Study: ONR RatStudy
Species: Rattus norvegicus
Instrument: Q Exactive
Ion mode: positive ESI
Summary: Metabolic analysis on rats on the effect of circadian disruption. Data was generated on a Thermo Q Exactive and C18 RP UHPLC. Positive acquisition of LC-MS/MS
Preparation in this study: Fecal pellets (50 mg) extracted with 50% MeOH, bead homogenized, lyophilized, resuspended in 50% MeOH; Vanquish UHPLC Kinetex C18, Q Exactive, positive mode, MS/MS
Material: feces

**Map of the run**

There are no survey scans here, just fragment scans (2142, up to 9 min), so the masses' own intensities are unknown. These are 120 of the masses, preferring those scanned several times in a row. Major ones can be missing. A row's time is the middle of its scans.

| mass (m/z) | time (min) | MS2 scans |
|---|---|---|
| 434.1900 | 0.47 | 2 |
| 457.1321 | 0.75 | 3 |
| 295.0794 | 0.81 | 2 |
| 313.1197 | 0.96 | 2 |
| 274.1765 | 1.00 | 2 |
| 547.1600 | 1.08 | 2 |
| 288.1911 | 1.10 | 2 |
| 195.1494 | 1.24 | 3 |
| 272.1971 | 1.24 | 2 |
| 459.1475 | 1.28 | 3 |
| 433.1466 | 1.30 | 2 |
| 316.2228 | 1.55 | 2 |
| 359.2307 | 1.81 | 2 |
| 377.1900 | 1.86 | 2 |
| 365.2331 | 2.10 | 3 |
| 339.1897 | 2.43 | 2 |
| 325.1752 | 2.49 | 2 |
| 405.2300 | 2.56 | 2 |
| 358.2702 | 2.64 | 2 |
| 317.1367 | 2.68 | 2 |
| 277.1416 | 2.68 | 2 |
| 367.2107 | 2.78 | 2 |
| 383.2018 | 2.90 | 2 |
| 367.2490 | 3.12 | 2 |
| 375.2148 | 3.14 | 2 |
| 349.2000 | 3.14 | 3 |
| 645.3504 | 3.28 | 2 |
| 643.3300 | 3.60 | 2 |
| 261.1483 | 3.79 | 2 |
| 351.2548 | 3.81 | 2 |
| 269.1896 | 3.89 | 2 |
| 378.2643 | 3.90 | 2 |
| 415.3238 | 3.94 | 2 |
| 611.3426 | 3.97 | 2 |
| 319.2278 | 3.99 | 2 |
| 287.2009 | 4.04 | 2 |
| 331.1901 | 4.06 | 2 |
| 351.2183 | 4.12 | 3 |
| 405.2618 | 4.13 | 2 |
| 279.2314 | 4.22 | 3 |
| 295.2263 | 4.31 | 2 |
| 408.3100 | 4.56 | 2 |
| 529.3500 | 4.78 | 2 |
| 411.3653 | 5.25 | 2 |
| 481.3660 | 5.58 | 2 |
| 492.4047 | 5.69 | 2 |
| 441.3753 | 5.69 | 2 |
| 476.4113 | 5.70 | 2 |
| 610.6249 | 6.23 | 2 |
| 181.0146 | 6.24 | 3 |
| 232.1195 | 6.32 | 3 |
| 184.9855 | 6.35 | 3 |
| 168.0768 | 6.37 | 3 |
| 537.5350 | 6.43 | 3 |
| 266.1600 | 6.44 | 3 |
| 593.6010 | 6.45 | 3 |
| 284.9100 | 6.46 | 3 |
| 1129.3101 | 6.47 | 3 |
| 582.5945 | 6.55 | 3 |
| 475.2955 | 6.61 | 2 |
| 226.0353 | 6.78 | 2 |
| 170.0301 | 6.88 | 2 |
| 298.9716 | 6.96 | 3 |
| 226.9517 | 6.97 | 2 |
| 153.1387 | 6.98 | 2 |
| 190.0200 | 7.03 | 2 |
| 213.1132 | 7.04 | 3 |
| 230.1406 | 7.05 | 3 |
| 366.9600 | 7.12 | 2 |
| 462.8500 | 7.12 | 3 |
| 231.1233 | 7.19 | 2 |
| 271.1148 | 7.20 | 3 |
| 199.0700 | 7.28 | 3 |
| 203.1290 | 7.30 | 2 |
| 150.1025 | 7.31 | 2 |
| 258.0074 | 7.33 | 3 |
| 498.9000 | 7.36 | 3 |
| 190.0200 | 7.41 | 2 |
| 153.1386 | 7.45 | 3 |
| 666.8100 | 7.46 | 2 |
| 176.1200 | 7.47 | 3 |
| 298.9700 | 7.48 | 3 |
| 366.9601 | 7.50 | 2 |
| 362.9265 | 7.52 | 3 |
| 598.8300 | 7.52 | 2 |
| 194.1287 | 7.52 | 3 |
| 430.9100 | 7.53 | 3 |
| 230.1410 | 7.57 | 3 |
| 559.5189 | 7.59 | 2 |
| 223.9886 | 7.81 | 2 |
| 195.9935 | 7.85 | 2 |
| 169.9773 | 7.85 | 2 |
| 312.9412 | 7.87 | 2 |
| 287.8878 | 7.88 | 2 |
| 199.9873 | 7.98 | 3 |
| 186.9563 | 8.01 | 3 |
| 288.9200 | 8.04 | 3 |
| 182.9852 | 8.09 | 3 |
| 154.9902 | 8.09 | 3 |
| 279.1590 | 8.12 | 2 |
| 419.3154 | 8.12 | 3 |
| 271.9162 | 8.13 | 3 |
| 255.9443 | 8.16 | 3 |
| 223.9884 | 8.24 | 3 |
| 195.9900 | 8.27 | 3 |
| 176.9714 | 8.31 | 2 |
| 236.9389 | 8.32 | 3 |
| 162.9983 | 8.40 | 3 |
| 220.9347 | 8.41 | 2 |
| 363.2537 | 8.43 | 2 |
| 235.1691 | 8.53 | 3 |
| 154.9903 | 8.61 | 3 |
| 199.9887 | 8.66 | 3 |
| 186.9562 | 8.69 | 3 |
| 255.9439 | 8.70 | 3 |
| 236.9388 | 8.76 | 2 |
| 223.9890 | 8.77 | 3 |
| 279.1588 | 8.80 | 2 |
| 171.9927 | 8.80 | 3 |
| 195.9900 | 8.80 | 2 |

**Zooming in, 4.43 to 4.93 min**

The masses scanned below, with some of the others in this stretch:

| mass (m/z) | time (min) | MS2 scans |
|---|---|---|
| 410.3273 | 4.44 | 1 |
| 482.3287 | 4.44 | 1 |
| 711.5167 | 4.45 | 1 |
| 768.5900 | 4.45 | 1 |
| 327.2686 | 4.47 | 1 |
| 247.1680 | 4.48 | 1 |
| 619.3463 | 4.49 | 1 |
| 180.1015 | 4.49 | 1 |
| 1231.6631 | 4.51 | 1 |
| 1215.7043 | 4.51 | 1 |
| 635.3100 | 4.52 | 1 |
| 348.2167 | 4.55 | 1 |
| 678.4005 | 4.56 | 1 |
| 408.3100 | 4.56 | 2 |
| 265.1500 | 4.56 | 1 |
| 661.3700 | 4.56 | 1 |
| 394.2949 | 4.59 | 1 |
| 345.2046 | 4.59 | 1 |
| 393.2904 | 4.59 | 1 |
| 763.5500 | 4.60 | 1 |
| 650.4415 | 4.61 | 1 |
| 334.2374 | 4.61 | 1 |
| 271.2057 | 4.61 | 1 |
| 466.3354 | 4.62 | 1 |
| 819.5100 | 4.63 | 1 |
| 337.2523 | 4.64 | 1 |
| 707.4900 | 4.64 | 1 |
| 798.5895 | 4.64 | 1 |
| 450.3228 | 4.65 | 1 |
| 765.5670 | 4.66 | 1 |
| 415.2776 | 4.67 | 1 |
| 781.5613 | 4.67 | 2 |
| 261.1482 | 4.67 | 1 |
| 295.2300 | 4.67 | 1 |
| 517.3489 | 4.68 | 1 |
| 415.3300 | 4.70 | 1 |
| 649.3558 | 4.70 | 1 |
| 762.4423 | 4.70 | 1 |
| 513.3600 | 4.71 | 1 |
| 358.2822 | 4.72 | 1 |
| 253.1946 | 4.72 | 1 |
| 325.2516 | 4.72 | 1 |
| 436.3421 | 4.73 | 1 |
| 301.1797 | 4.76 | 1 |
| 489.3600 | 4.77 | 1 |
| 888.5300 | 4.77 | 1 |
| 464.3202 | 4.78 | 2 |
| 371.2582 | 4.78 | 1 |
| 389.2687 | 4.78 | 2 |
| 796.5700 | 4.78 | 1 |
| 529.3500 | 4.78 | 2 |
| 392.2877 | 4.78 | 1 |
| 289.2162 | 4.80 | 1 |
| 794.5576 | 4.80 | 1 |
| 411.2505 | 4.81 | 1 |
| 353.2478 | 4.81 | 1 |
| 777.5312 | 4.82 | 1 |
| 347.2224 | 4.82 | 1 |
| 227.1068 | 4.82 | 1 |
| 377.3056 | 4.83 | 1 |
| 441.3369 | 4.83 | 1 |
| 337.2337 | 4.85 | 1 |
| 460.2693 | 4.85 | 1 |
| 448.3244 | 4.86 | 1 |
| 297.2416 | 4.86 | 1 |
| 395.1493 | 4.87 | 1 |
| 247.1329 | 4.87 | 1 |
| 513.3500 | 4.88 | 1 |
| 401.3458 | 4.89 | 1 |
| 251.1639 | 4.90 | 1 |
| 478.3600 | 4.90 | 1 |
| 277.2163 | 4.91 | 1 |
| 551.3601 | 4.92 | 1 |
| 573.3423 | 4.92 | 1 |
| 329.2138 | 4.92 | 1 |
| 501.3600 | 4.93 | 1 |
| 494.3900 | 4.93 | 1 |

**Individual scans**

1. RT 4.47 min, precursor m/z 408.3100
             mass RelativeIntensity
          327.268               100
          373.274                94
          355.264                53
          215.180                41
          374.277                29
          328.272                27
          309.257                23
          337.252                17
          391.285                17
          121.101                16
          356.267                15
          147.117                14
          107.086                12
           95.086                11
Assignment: [M+NH4]+ of C24H38O4; best candidate, uncertain: 12-Ketolithocholic acid, CC(CCC(=O)O)C1CCC2C3CCC4CC(O)CCC4(C)C3CC(=O)C12C. (p = 0.56). Likely class: Steroids and steroid derivatives.
Peak formulas, by exact mass:
- 95.086 C7H11+
- 107.086 C8H11+
- 121.101 C9H13+
- 147.117 C11H15+
- 215.180 C16H23+
- 309.257 C23H33+
- 327.268 C23H35O+
- 337.252 C24H33O+
- 355.264 C24H35O2+
- 373.274 C24H37O3+
- 391.285 C24H39O4+
Structure candidates for C24H38O4 [M+NH4]+, most likely first:
- 12-Ketolithocholic acid, CC(CCC(=O)O)C1CCC2C3CCC4CC(O)CCC4(C)C3CC(=O)C12C 0.56
- 7beta-Hydroxy-12-oxo-5beta-cholan-24-oic Acid, CC(CCC(=O)O)C1CCC2C3C(O)CC4CCCCC4(C)C3CC(=O)C12C 0.07
- 3a,7k-chenodeoxy-cholic-acid, CC(CCC(=O)O)C1CCC2C3C(=O)CC4CC(O)CCC4(C)C3CCC12C 0.06
- not listed 0.31

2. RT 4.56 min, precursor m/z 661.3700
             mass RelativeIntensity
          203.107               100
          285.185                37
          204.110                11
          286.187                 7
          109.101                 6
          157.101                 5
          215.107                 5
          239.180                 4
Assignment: Ion formula probably C40H53O8+. (p = 0.59).
Peak formulas, by exact mass:
- 109.101 C8H13+
- 157.101 C12H13+
- 203.107 C13H15O2+
- 215.107 C14H15O2+
- 239.180 C18H23+
- 285.185 C19H25O2+
Structure candidates for C20H26O4 [2M+H]+, most likely first:
- CC(C(=O)O)c1ccc2c(c1)CCC1C(C)(C(=O)O)CCCC21C 0.26
- not listed 0.74

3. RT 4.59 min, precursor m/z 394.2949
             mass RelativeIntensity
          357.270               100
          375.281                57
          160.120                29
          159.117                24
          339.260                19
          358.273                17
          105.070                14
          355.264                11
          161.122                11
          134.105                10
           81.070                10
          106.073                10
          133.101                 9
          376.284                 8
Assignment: Low-mass fragments fit 159.117 C12H15+, 133.101 C10H13+, 105.070 C8H9+, 81.070 C6H9+.

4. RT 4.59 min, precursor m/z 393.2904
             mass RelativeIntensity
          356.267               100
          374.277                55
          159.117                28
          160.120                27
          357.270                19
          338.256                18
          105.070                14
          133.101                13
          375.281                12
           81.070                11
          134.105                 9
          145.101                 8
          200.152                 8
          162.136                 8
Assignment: Low-mass fragments fit 159.117 C12H15+, 145.101 C11H13+, 133.101 C10H13+, 105.070 C8H9+, 81.070 C6H9+.

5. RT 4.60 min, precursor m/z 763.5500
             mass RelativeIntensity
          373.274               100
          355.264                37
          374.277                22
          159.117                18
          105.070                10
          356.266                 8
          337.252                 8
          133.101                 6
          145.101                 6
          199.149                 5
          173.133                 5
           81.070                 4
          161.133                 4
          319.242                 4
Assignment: Low-mass fragments fit 159.117 C12H15+, 145.101 C11H13+, 133.101 C10H13+, 105.070 C8H9+.

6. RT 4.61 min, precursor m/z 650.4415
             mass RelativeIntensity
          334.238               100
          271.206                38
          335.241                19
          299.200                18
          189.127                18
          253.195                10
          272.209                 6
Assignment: Ion formula probably C40H60NO6+. This ion alone may not settle the call. (p = 0.75).
Peak formulas, by exact mass:
- 189.127 C13H17O+
- 253.195 C19H25+
- 271.206 C19H27O+
- 299.200 C20H27O2+
- 334.238 C20H32NO3+

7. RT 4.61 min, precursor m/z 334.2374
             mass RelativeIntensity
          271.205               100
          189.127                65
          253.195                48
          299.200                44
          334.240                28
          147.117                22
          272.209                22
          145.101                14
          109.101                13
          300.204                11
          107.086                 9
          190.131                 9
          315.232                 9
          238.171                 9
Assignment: C20H32NO3+; most likely C20H28O3 as [M+NH4]+. No structure assigned. (p = 0.98).
Peak formulas, by exact mass:
- 107.086 C8H11+
- 109.101 C8H13+
- 145.101 C11H13+
- 147.117 C11H15+
- 189.127 C13H17O+
- 253.195 C19H25+
- 271.205 C19H27O+
- 299.200 C20H27O2+
- 334.240 precursor
Structure candidates for C20H28O3 [M+NH4]+, most likely first:
- CC(C)(O)c1ccc2c(c1)CCC1C(C)(C(=O)O)CCCC21C 0.18
- Majusanic acid E, CC(CO)c1ccc2c(c1)CCC1C(C)(C(=O)O)CCCC21C 0.06
- not listed 0.76

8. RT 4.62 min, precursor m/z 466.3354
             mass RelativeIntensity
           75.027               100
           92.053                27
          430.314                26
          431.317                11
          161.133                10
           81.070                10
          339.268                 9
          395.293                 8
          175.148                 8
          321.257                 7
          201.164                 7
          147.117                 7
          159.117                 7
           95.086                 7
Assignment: Tentatively CSCCNC(=O)CCC(C)C1CCC2C3CCC4CC(O)CCC4(C)C3CC(O)C12C or a related isomer (C27H47NO3S, [M+H]+). (p = 0.52). Likely class: Steroids and steroid derivatives. A better scan would help confirm this.
Peak formulas, by exact mass:
- 75.027 C3H7S+
- 81.070 C6H9+
- 92.053 C3H10NS+
- 95.086 C7H11+
- 147.117 C11H15+
- 159.117 C12H15+
- 161.133 C12H17+
- 175.148 C13H19+
- 201.164 C15H21+
- 321.257 C24H33+
- 339.268 C24H35O+
- 430.314 C27H44NOS+
Structure candidates for C27H47NO3S [M+H]+, most likely first:
- CSCCNC(=O)CCC(C)C1CCC2C3CCC4CC(O)CCC4(C)C3CC(O)C12C 0.39
- CSCCNC(=O)CCC(C)C1CCC2C3C(O)CC4CC(O)CCC4(C)C3CCC12C 0.17
- not listed 0.44

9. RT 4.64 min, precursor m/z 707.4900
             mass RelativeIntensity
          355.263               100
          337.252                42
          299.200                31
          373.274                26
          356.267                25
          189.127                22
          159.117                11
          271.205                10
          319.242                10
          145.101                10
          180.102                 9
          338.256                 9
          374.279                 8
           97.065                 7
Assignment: Low-mass fragments fit 159.117 C12H15+, 145.101 C11H13+.

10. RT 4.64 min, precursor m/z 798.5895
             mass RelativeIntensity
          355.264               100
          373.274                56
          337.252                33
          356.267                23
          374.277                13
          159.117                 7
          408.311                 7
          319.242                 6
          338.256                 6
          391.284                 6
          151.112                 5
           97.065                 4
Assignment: Tentatively 7alpha-hydroxy-3-oxo-5beta-cholan-24-oate, CC(CCC(=O)O)C1CCC2C3C(O)CC4CC(=O)CCC4(C)C3CCC12C or a related isomer (C24H38O4, [2M+NH4]+). (p = 0.64). Likely class: Steroids and steroid derivatives. This ion alone may not settle the call.
Peak formulas, by exact mass:
- 97.065 C6H9O+
- 151.112 C10H15O+
- 159.117 C12H15+
- 319.242 C24H31+
- 337.252 C24H33O+
- 355.264 C24H35O2+
- 373.274 C24H37O3+
- 391.284 C24H39O4+
- 408.311 C24H42NO4+

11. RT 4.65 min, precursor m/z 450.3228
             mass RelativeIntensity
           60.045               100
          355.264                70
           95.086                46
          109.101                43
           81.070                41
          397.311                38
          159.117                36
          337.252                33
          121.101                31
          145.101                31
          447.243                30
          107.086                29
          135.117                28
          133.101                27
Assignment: Ion formula C26H44NO5+; adduct and structure open. (p = 0.99).
Peak formulas, by exact mass:
- 81.070 C6H9+
- 95.086 C7H11+
- 107.086 C8H11+
- 109.101 C8H13+
- 121.101 C9H13+
- 133.101 C10H13+
- 135.117 C10H15+
- 145.101 C11H13+
- 159.117 C12H15+
- 337.252 C24H33O+
- 355.264 C24H35O2+

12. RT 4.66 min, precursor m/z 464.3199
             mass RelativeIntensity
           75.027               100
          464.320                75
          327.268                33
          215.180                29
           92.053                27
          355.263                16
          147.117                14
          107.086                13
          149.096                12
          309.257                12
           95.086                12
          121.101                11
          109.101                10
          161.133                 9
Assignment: C27H46NO3S+; most likely C27H45NO3S as [M+H]+. No structure assigned. (p = 0.71).
Peak formulas, by exact mass:
- 75.027 C3H7S+
- 92.053 C3H10NS+
- 95.086 C7H11+
- 107.086 C8H11+
- 109.101 C8H13+
- 121.101 C9H13+
- 147.117 C11H15+
- 149.096 C10H13O+
- 161.133 C12H17+
- 215.180 C16H23+
- 309.257 C23H33+
- 327.268 C23H35O+
- 355.263 C24H35O2+
- 464.320 precursor
Structure candidates for C27H45NO3S [M+H]+, most likely first:
- CSCCNC(=O)CCC(C)C1CCC2C3CCC4CC(O)CCC4(C)C3CC(=O)C12C (in silico) 0.12
- not listed 0.88

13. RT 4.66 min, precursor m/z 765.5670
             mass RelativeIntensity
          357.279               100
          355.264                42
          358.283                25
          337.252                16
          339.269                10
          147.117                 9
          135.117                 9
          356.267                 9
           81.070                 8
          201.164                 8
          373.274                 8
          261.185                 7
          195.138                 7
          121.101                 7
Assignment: C48H77O7+; most likely C48H76O7 as [M+H]+. No structure assigned. (p = 0.72).
Peak formulas, by exact mass:
- 81.070 C6H9+
- 121.101 C9H13+
- 135.117 C10H15+
- 147.117 C11H15+
- 195.138 C12H19O2+
- 201.164 C15H21+
- 261.185 C17H25O2+
- 337.252 C24H33O+
- 339.269 C24H35O+
- 355.264 C24H35O2+
- 357.279 C24H37O2+
- 373.274 C24H37O3+
Structure candidates, most likely first:
- CC(CCC(=O)OC1CCC2(C)C(C1)CC(O)C1C2CCC2(C)C(C(C)CCC(=O)O)CCC12)C1CCC2C3C(=O)CC4CC(O)CCC4(C)C3CCC12C as [M+H]+ 0.26
- CC(CCC(=O)O)C1CCC2C3C(O)CC4CC(OC(=O)CCC(C)C5CCC6C7C(O)CC8CC(O)CCC8(C)C7CC(O)C56C)CCC4(C)C3CCC12C as [M+H-H2O]+ 0.09
- CC(CCC(=O)OC1CCC2(C)C(CCC3C2CC(O)C2(C)C(C(C)CCC(=O)O)CCC32)C1)C1CCC2C3CCC4CC(O)CCC4(C)C3CC(=O)C12C as [M+H]+ 0.04
- CC(CCC(=O)O)C1CCC2C3C(O)CC4CC(OC(=O)CCC(C)C5CCC6C7CCC8CC(O)CCC8(C)C7CC(=O)C56C)CCC4(C)C3CCC12C as [M+H]+ (in silico) 0.03
- not listed 0.58

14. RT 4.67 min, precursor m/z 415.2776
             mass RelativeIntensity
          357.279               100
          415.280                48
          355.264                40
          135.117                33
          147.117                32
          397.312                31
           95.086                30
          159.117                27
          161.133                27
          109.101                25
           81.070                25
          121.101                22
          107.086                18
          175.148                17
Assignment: Low-mass fragments fit 161.133 C12H17+, 159.117 C12H15+, 147.117 C11H15+, 135.117 C10H15+, 121.101 C9H13+, 109.101 C8H13+, 107.086 C8H11+, 95.086 C7H11+, 81.070 C6H9+.

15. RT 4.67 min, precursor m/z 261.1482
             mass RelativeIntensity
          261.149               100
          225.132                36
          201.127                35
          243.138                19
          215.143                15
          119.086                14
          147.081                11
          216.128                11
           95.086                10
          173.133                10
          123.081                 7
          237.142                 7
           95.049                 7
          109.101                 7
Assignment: C16H21O3+; most likely C16H20O3 as [M+H]+. No structure assigned. (p = 0.80).
Peak formulas, by exact mass:
- 95.049 C6H7O+
- 95.086 C7H11+
- 109.101 C8H13+
- 119.086 C9H11+
- 123.081 C8H11O+
- 147.081 C10H11O+
- 173.133 C13H17+
- 201.127 C14H17O+
- 215.143 C15H19O+
- 243.138 C16H19O2+
- 261.149 precursor

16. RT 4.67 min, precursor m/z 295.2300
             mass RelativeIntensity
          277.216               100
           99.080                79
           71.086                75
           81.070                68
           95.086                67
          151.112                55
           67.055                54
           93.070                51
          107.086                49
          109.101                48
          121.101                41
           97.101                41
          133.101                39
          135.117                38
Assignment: Low-mass fragments fit 95.086 C7H11+, 93.070 C7H9+, 81.070 C6H9+, 71.086 C5H11+, 67.055 C5H7+.

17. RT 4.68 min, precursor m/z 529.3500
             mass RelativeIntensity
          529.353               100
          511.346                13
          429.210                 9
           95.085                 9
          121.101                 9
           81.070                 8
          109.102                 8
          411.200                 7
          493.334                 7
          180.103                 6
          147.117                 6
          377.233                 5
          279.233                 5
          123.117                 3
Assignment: C30H50NaO6+; most likely C30H50O6 as [M+Na]+. No structure assigned. (p = 0.79).
Peak formulas, by exact mass:
- 81.070 C6H9+
- 95.085 C7H11+
- 109.102 C8H13+
- 121.101 C9H13+
- 123.117 C9H15+
- 147.117 C11H15+
- 279.233 C18H31O2+
- 377.233 C22H33O5+
- 529.353 precursor

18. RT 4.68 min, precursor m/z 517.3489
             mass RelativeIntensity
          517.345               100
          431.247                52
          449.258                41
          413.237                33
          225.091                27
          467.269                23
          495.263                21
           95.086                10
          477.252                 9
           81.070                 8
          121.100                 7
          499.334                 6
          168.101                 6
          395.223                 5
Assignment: Low-mass fragments fit 95.086 C7H11+, 81.070 C6H9+.

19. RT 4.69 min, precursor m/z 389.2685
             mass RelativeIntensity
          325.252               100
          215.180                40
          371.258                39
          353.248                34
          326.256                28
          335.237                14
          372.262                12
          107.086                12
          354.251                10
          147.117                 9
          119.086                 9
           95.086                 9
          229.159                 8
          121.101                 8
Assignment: Tentatively 3,12-Diketocholanic acid, CC(CCC(=O)O)C1CCC2C3CCC4CC(=O)CCC4(C)C3CC(=O)C12C or a related isomer (C24H36O4, [M+H]+). (p = 0.52). Likely class: Steroids and steroid derivatives.
Peak formulas, by exact mass:
- 95.086 C7H11+
- 107.086 C8H11+
- 119.086 C9H11+
- 121.101 C9H13+
- 147.117 C11H15+
- 215.180 C16H23+
- 229.159 C16H21O+
- 325.252 C23H33O+
- 335.237 C24H31O+
- 353.248 C24H33O2+
- 371.258 C24H35O3+
Structure candidates for C24H36O4 [M+H]+, most likely first:
- 3,12-Diketocholanic acid, CC(CCC(=O)O)C1CCC2C3CCC4CC(=O)CCC4(C)C3CC(=O)C12C 0.40
- 7,12-Dioxo-5beta-cholan-24-oic acid, CC(CCC(=O)O)C1CCC2C3C(=O)CC4CCCCC4(C)C3CC(=O)C12C 0.04
- not listed 0.56

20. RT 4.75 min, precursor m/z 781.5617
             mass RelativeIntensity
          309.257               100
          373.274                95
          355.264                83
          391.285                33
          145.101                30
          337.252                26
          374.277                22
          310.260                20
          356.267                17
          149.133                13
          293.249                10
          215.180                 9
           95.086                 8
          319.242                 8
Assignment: Appears at about the same time as scan 10, and the two masses fit one molecule, C24H38O4, as [2M+NH4]+ there and [2M+H]+ here. So this ion is probably C48H77O8+.
Peak formulas, by exact mass:
- 95.086 C7H11+
- 145.101 C11H13+
- 149.133 C11H17+
- 215.180 C16H23+
- 293.249 C19H33O2+
- 309.257 C23H33+
- 319.242 C24H31+
- 337.252 C24H33O+
- 355.264 C24H35O2+
- 373.274 C24H37O3+
- 391.285 C24H39O4+

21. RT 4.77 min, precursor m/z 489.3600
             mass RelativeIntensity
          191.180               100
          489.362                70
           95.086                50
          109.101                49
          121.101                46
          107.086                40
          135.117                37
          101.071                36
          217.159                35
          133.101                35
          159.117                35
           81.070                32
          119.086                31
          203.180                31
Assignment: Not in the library, but it fragments like Platanic acid (CC(=O)C1CCC2(C(=O)O)CCC3(C)C(CCC4C5(C)CCC(O)C(C)(C)C5CCC43C)C12) offset by +30.0106 = +CH2O. So [M+H]+ of C30H48O5. Treat the relationship as a lead only.
Peak formulas, by exact mass:
- 81.070 C6H9+
- 95.086 C7H11+
- 107.086 C8H11+
- 109.101 C8H13+
- 119.086 C9H11+
- 121.101 C9H13+
- 133.101 C10H13+
- 135.117 C10H15+
- 159.117 C12H15+
- 191.180 C14H23+
- 203.180 C15H23+
- 217.159 C15H21O+
- 489.362 precursor

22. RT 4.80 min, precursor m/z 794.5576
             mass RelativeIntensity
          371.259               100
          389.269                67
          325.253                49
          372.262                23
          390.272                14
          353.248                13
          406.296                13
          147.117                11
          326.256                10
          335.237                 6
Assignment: [2M+NH4]+ of C24H36O4; best candidate, uncertain: 3,12-Diketocholanic acid, CC(CCC(=O)O)C1CCC2C3CCC4CC(=O)CCC4(C)C3CC(=O)C12C. (p = 0.54). Likely class: Steroids and steroid derivatives. This ion alone may not settle the call.
Peak formulas, by exact mass:
- 147.117 C11H15+
- 325.253 C23H33O+
- 335.237 C24H31O+
- 353.248 C24H33O2+
- 371.259 C24H35O3+
- 389.269 C24H37O4+
- 406.296 C24H40NO4+

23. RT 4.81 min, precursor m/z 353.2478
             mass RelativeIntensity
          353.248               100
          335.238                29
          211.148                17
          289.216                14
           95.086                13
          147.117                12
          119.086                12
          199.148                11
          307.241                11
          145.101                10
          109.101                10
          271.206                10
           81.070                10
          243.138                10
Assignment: Ion formula C24H33O2+; adduct and structure open. (p = 0.99). Likely class: Steroids and steroid derivatives.
Peak formulas, by exact mass:
- 81.070 C6H9+
- 95.086 C7H11+
- 109.101 C8H13+
- 119.086 C9H11+
- 145.101 C11H13+
- 147.117 C11H15+
- 199.148 C15H19+
- 211.148 C16H19+
- 243.138 C16H19O2+
- 271.206 C19H27O+
- 289.216 C19H29O2+
- 307.241 C23H31+
- 335.238 C24H31O+
- 353.248 precursor

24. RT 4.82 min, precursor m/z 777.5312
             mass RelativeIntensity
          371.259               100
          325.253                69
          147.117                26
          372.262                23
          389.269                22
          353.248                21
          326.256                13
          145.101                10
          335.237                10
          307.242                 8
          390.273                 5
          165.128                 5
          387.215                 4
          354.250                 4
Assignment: Appears at about the same time as scan 22, and the two masses fit one molecule, C24H36O4, as [2M+NH4]+ there and [2M+H]+ here. The ion is then C48H73O8+.
Peak formulas, by exact mass:
- 145.101 C11H13+
- 147.117 C11H15+
- 165.128 C11H17O+
- 307.242 C23H31+
- 325.253 C23H33O+
- 335.237 C24H31O+
- 353.248 C24H33O2+
- 371.259 C24H35O3+
- 387.215 C23H31O5+
- 389.269 C24H37O4+

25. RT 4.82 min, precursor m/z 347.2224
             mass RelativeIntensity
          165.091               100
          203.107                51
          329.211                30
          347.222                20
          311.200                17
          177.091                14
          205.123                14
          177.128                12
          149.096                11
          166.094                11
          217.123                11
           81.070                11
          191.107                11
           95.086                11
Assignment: C21H31O4+; most likely C21H30O4 as [M+H]+. No structure assigned. (p = 0.96).
Peak formulas, by exact mass:
- 81.070 C6H9+
- 95.086 C7H11+
- 149.096 C10H13O+
- 165.091 C10H13O2+
- 177.091 C11H13O2+
- 177.128 C12H17O+
- 191.107 C12H15O2+
- 203.107 C13H15O2+
- 205.123 C13H17O2+
- 217.123 C14H17O2+
- 311.200 C21H27O2+
- 329.211 C21H29O3+
- 347.222 precursor
Structure candidates for C21H30O4 [M+H]+, most likely first:
- Cc1c(C)c2c(c(C)c1O)C=CC(C)(CCCC(C)CCC(=O)O)O2 (in silico) 0.13
- not listed 0.87

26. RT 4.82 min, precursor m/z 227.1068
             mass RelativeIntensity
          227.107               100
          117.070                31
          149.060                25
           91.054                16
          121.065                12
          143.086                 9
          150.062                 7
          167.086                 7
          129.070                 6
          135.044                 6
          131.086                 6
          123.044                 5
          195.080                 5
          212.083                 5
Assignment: Ion formula C15H15O2+; adduct and structure open. (p = 1.00).
Peak formulas, by exact mass:
- 91.054 C7H7+
- 117.070 C9H9+
- 121.065 C8H9O+
- 123.044 C7H7O2+
- 129.070 C10H9+
- 131.086 C10H11+
- 135.044 C8H7O2+
- 143.086 C11H11+
- 149.060 C9H9O2+
- 167.086 C13H11+
- 195.080 C14H11O+
- 212.083 C14H12O2+•
- 227.107 precursor

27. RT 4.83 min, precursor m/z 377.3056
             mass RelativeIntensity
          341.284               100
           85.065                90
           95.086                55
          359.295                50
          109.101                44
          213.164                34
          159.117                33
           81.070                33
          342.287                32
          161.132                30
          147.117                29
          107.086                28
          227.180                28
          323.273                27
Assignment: Ion formula C24H41O3+; adduct and structure open. (p = 1.00). Likely class: Steroids and steroid derivatives.
Peak formulas, by exact mass:
- 81.070 C6H9+
- 85.065 C5H9O+
- 95.086 C7H11+
- 107.086 C8H11+
- 109.101 C8H13+
- 147.117 C11H15+
- 159.117 C12H15+
- 161.132 C12H17+
- 323.273 C24H35+
- 341.284 C24H37O+
- 359.295 C24H39O2+

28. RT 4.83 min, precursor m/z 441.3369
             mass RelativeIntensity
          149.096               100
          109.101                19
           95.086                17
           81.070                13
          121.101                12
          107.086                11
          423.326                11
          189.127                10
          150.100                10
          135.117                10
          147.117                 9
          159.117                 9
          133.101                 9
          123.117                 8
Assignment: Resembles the [M+H-H2O]+ spectrum of Trametenolic acid (CC(C)=CCCC(C(=O)O)C1CCC2(C)C3=C(CCC12C)C1(C)CCC(O)C(C)(C)C1CC3, m/z 439.3571); the precursor differs by +O -CH2. That gives C29H45O3+. The link is tentative.
Peak formulas, by exact mass:
- 81.070 C6H9+
- 95.086 C7H11+
- 107.086 C8H11+
- 109.101 C8H13+
- 121.101 C9H13+
- 123.117 C9H15+
- 133.101 C10H13+
- 135.117 C10H15+
- 147.117 C11H15+
- 149.096 C10H13O+
- 159.117 C12H15+
- 189.127 C13H17O+

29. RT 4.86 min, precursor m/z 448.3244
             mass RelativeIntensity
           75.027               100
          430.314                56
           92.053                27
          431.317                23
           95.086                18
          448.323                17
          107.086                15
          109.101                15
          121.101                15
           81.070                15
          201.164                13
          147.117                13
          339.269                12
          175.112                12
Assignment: Ion formula probably C27H46NO2S+. (p = 0.84).
Peak formulas, by exact mass:
- 75.027 C3H7S+
- 81.070 C6H9+
- 92.053 C3H10NS+
- 95.086 C7H11+
- 107.086 C8H11+
- 109.101 C8H13+
- 121.101 C9H13+
- 147.117 C11H15+
- 175.112 C12H15O+
- 201.164 C15H21+
- 339.269 C24H35O+
- 430.314 C27H44NOS+
- 448.323 precursor

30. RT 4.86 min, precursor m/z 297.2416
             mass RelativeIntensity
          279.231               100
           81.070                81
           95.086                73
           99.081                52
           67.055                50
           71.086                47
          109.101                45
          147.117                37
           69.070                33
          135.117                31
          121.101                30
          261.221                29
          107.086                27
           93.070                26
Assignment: Ion formula C18H33O3+; adduct and structure open. (p = 1.00).
Peak formulas, by exact mass:
- 67.055 C5H7+
- 69.070 C5H9+
- 71.086 C5H11+
- 81.070 C6H9+
- 93.070 C7H9+
- 95.086 C7H11+
- 99.081 C6H11O+
- 107.086 C8H11+
- 109.101 C8H13+
- 121.101 C9H13+
- 135.117 C10H15+
- 147.117 C11H15+
- 261.221 C18H29O+
- 279.231 C18H31O2+

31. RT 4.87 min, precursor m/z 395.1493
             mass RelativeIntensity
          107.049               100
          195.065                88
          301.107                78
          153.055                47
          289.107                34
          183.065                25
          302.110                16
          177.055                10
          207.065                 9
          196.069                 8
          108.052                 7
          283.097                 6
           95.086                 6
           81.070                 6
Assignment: C23H23O6+; most likely C23H22O6 as [M+H]+. No structure assigned. (p = 1.00). Likely class: Diarylheptanoids.
Peak formulas, by exact mass:
- 81.070 C6H9+
- 95.086 C7H11+
- 107.049 C7H7O+
- 153.055 C8H9O3+
- 177.055 C10H9O3+
- 183.065 C9H11O4+
- 195.065 C10H11O4+
- 207.065 C11H11O4+
- 283.097 C17H15O4+
- 289.107 C16H17O5+
- 301.107 C17H17O5+
Structure candidates for C23H22O6 [M+H]+, most likely first:
- COc1cc(O)c(Cc2ccccc2O)c(O)c1C(=O)CCc1ccc(O)cc1 0.47
- not listed 0.53

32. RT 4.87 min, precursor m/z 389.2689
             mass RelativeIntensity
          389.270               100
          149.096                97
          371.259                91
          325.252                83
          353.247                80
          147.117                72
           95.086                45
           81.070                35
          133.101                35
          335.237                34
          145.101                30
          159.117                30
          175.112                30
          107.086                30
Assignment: Ion formula C24H37O4+; adduct and structure open. (p = 1.00). Likely class: Steroids and steroid derivatives.
Peak formulas, by exact mass:
- 81.070 C6H9+
- 95.086 C7H11+
- 107.086 C8H11+
- 133.101 C10H13+
- 145.101 C11H13+
- 147.117 C11H15+
- 149.096 C10H13O+
- 159.117 C12H15+
- 175.112 C12H15O+
- 325.252 C23H33O+
- 335.237 C24H31O+
- 353.247 C24H33O2+
- 371.259 C24H35O3+
- 389.270 precursor

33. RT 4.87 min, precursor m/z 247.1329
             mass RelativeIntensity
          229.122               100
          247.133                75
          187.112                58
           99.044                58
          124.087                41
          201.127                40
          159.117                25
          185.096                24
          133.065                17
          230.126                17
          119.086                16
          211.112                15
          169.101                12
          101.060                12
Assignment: Ion formula C15H19O3+; adduct and structure open. (p = 1.00).
Peak formulas, by exact mass:
- 99.044 C5H7O2+
- 101.060 C5H9O2+
- 119.086 C9H11+
- 133.065 C9H9O+
- 159.117 C12H15+
- 169.101 C13H13+
- 185.096 C13H13O+
- 187.112 C13H15O+
- 201.127 C14H17O+
- 211.112 C15H15O+
- 229.122 C15H17O2+
- 247.133 precursor

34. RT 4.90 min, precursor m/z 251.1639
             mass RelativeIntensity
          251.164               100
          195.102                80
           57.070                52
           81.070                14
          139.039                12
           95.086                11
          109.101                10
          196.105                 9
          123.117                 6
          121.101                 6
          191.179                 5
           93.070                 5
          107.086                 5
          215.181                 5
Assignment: Ion formula C15H23O3+; adduct and structure open. (p = 1.00).
Peak formulas, by exact mass:
- 57.070 C4H9+
- 81.070 C6H9+
- 93.070 C7H9+
- 95.086 C7H11+
- 107.086 C8H11+
- 109.101 C8H13+
- 121.101 C9H13+
- 123.117 C9H15+
- 139.039 C7H7O3+
- 195.102 C11H15O3+
- 251.164 precursor

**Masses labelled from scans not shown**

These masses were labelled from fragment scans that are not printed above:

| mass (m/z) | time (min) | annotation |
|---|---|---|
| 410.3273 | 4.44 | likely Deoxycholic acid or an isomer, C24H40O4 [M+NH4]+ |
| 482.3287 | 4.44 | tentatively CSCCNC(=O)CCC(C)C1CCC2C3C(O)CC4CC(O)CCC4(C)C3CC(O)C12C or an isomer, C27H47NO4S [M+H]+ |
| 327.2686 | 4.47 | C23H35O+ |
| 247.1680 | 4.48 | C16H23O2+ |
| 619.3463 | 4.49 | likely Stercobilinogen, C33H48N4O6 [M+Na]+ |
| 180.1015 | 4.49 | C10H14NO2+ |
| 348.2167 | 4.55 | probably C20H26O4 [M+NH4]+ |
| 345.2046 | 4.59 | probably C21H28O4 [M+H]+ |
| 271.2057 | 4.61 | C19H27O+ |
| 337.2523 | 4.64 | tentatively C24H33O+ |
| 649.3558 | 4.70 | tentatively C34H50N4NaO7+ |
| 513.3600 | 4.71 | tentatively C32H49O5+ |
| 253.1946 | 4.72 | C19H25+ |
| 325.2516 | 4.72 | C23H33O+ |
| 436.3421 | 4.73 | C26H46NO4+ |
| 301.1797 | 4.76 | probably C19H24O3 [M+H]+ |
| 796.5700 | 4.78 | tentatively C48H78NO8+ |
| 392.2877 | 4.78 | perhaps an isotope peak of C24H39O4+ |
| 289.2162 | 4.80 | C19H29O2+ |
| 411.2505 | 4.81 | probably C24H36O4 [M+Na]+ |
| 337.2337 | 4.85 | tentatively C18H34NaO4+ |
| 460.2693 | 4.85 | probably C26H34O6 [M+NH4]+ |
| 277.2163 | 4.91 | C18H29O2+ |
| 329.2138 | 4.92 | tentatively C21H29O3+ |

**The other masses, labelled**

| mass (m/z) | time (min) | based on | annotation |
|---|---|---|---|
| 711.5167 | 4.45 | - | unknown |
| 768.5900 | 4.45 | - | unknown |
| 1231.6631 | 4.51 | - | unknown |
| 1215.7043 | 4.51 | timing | probably [2M+Na]+ of the molecule that gives 619.3463 (likely Stercobilinogen) |
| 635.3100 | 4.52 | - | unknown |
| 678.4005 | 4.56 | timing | probably [2M+NH4]+ of the molecule that gives 348.2167 (C20H26O4) |
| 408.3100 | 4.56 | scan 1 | tentatively 12-Ketolithocholic acid, C24H38O4 [M+NH4]+ |
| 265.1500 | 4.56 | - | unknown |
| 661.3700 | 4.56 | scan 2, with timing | probably [2M+H]+ of the molecule that gives 348.2167 (C20H26O4) |
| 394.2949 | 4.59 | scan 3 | unknown |
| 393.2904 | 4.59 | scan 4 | unknown |
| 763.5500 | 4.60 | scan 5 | unknown |
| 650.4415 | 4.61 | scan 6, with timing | probably [2M+NH4]+ of the molecule that gives 334.2374 (C20H28O3) |
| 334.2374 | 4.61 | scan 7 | probably C20H28O3 [M+NH4]+ |
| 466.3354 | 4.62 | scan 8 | tentatively CSCCNC(=O)CCC(C)C1CCC2C3CCC4CC(O)CCC4(C)C3CC(O)C12C or an isomer, C27H47NO3S [M+H]+ |
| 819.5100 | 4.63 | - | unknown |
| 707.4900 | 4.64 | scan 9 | unknown |
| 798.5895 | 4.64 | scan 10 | tentatively 7alpha-hydroxy-3-oxo-5beta-cholan-24-oate or an isomer, C24H38O4 [2M+NH4]+ |
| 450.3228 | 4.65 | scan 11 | C26H44NO5+ |
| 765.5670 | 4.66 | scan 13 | probably C48H76O7 [M+H]+ |
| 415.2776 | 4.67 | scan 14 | unknown |
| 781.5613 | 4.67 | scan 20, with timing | probably [2M+H]+ of the molecule that gives 798.5895 (tentatively 7alpha-hydroxy-3-oxo-5beta-cholan-24-oate or an isomer) |
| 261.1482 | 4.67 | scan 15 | probably C16H20O3 [M+H]+ |
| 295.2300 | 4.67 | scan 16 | unknown |
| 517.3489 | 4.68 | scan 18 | unknown |
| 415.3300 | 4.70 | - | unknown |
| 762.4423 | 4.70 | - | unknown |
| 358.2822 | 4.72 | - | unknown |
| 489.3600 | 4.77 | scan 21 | probably C30H48O5 [M+H]+ |
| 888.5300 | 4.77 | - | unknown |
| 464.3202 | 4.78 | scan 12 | probably C27H45NO3S [M+H]+ |
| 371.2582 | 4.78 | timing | probably [M+H-H2O]+ of the molecule that gives 794.5576 (tentatively 3,12-Diketocholanic acid) |
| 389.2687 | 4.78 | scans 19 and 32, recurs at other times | tentatively 3,12-Diketocholanic acid or an isomer, C24H36O4 [M+H]+ (perhaps background, or a peak's tail) |
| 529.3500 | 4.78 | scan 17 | probably C30H50O6 [M+Na]+ |
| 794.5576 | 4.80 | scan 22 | tentatively 3,12-Diketocholanic acid, C24H36O4 [2M+NH4]+ |
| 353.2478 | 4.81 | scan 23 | C24H33O2+ |
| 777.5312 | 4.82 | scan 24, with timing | probably [2M+H]+ of the molecule that gives 794.5576 (tentatively 3,12-Diketocholanic acid) |
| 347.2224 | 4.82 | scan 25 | probably C21H30O4 [M+H]+ |
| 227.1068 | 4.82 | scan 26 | C15H15O2+ |
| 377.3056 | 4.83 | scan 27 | C24H41O3+ |
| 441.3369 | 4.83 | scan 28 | C29H45O3+ |
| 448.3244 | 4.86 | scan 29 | tentatively C27H46NO2S+ |
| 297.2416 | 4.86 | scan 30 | C18H33O3+ |
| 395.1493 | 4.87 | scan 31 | probably C23H22O6 [M+H]+ |
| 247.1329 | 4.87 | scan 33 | C15H19O3+ |
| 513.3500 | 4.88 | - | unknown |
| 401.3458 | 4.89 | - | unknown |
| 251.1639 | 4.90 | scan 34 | C15H23O3+ |
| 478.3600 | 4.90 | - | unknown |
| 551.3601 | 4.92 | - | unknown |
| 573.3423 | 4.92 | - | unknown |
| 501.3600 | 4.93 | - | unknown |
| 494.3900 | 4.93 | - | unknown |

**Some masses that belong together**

- At 4.49 min, 2 masses probably come from one molecule, likely Stercobilinogen (C33H48N4O6): 619.3463 [M+Na]+ and 1215.7043 [2M+Na]+.
- At 4.55 min, 3 masses probably come from one molecule, C20H26O4: 348.2167 [M+NH4]+, 661.3700 [2M+H]+ and 678.4005 [2M+NH4]+.
- At 4.61 min, 2 masses probably come from one molecule, C20H28O3: 334.2374 [M+NH4]+ and 650.4415 [2M+NH4]+.
- At 4.64 min, 2 masses probably come from one molecule, tentatively 7alpha-hydroxy-3-oxo-5beta-cholan-24-oate or an isomer (C24H38O4): 798.5895 [2M+NH4]+ and 781.5613 [2M+H]+.
- At 4.80 min, 3 masses probably come from one molecule, tentatively 3,12-Diketocholanic acid (C24H36O4): 794.5576 [2M+NH4]+, 371.2582 [M+H-H2O]+ and 777.5312 [2M+H]+.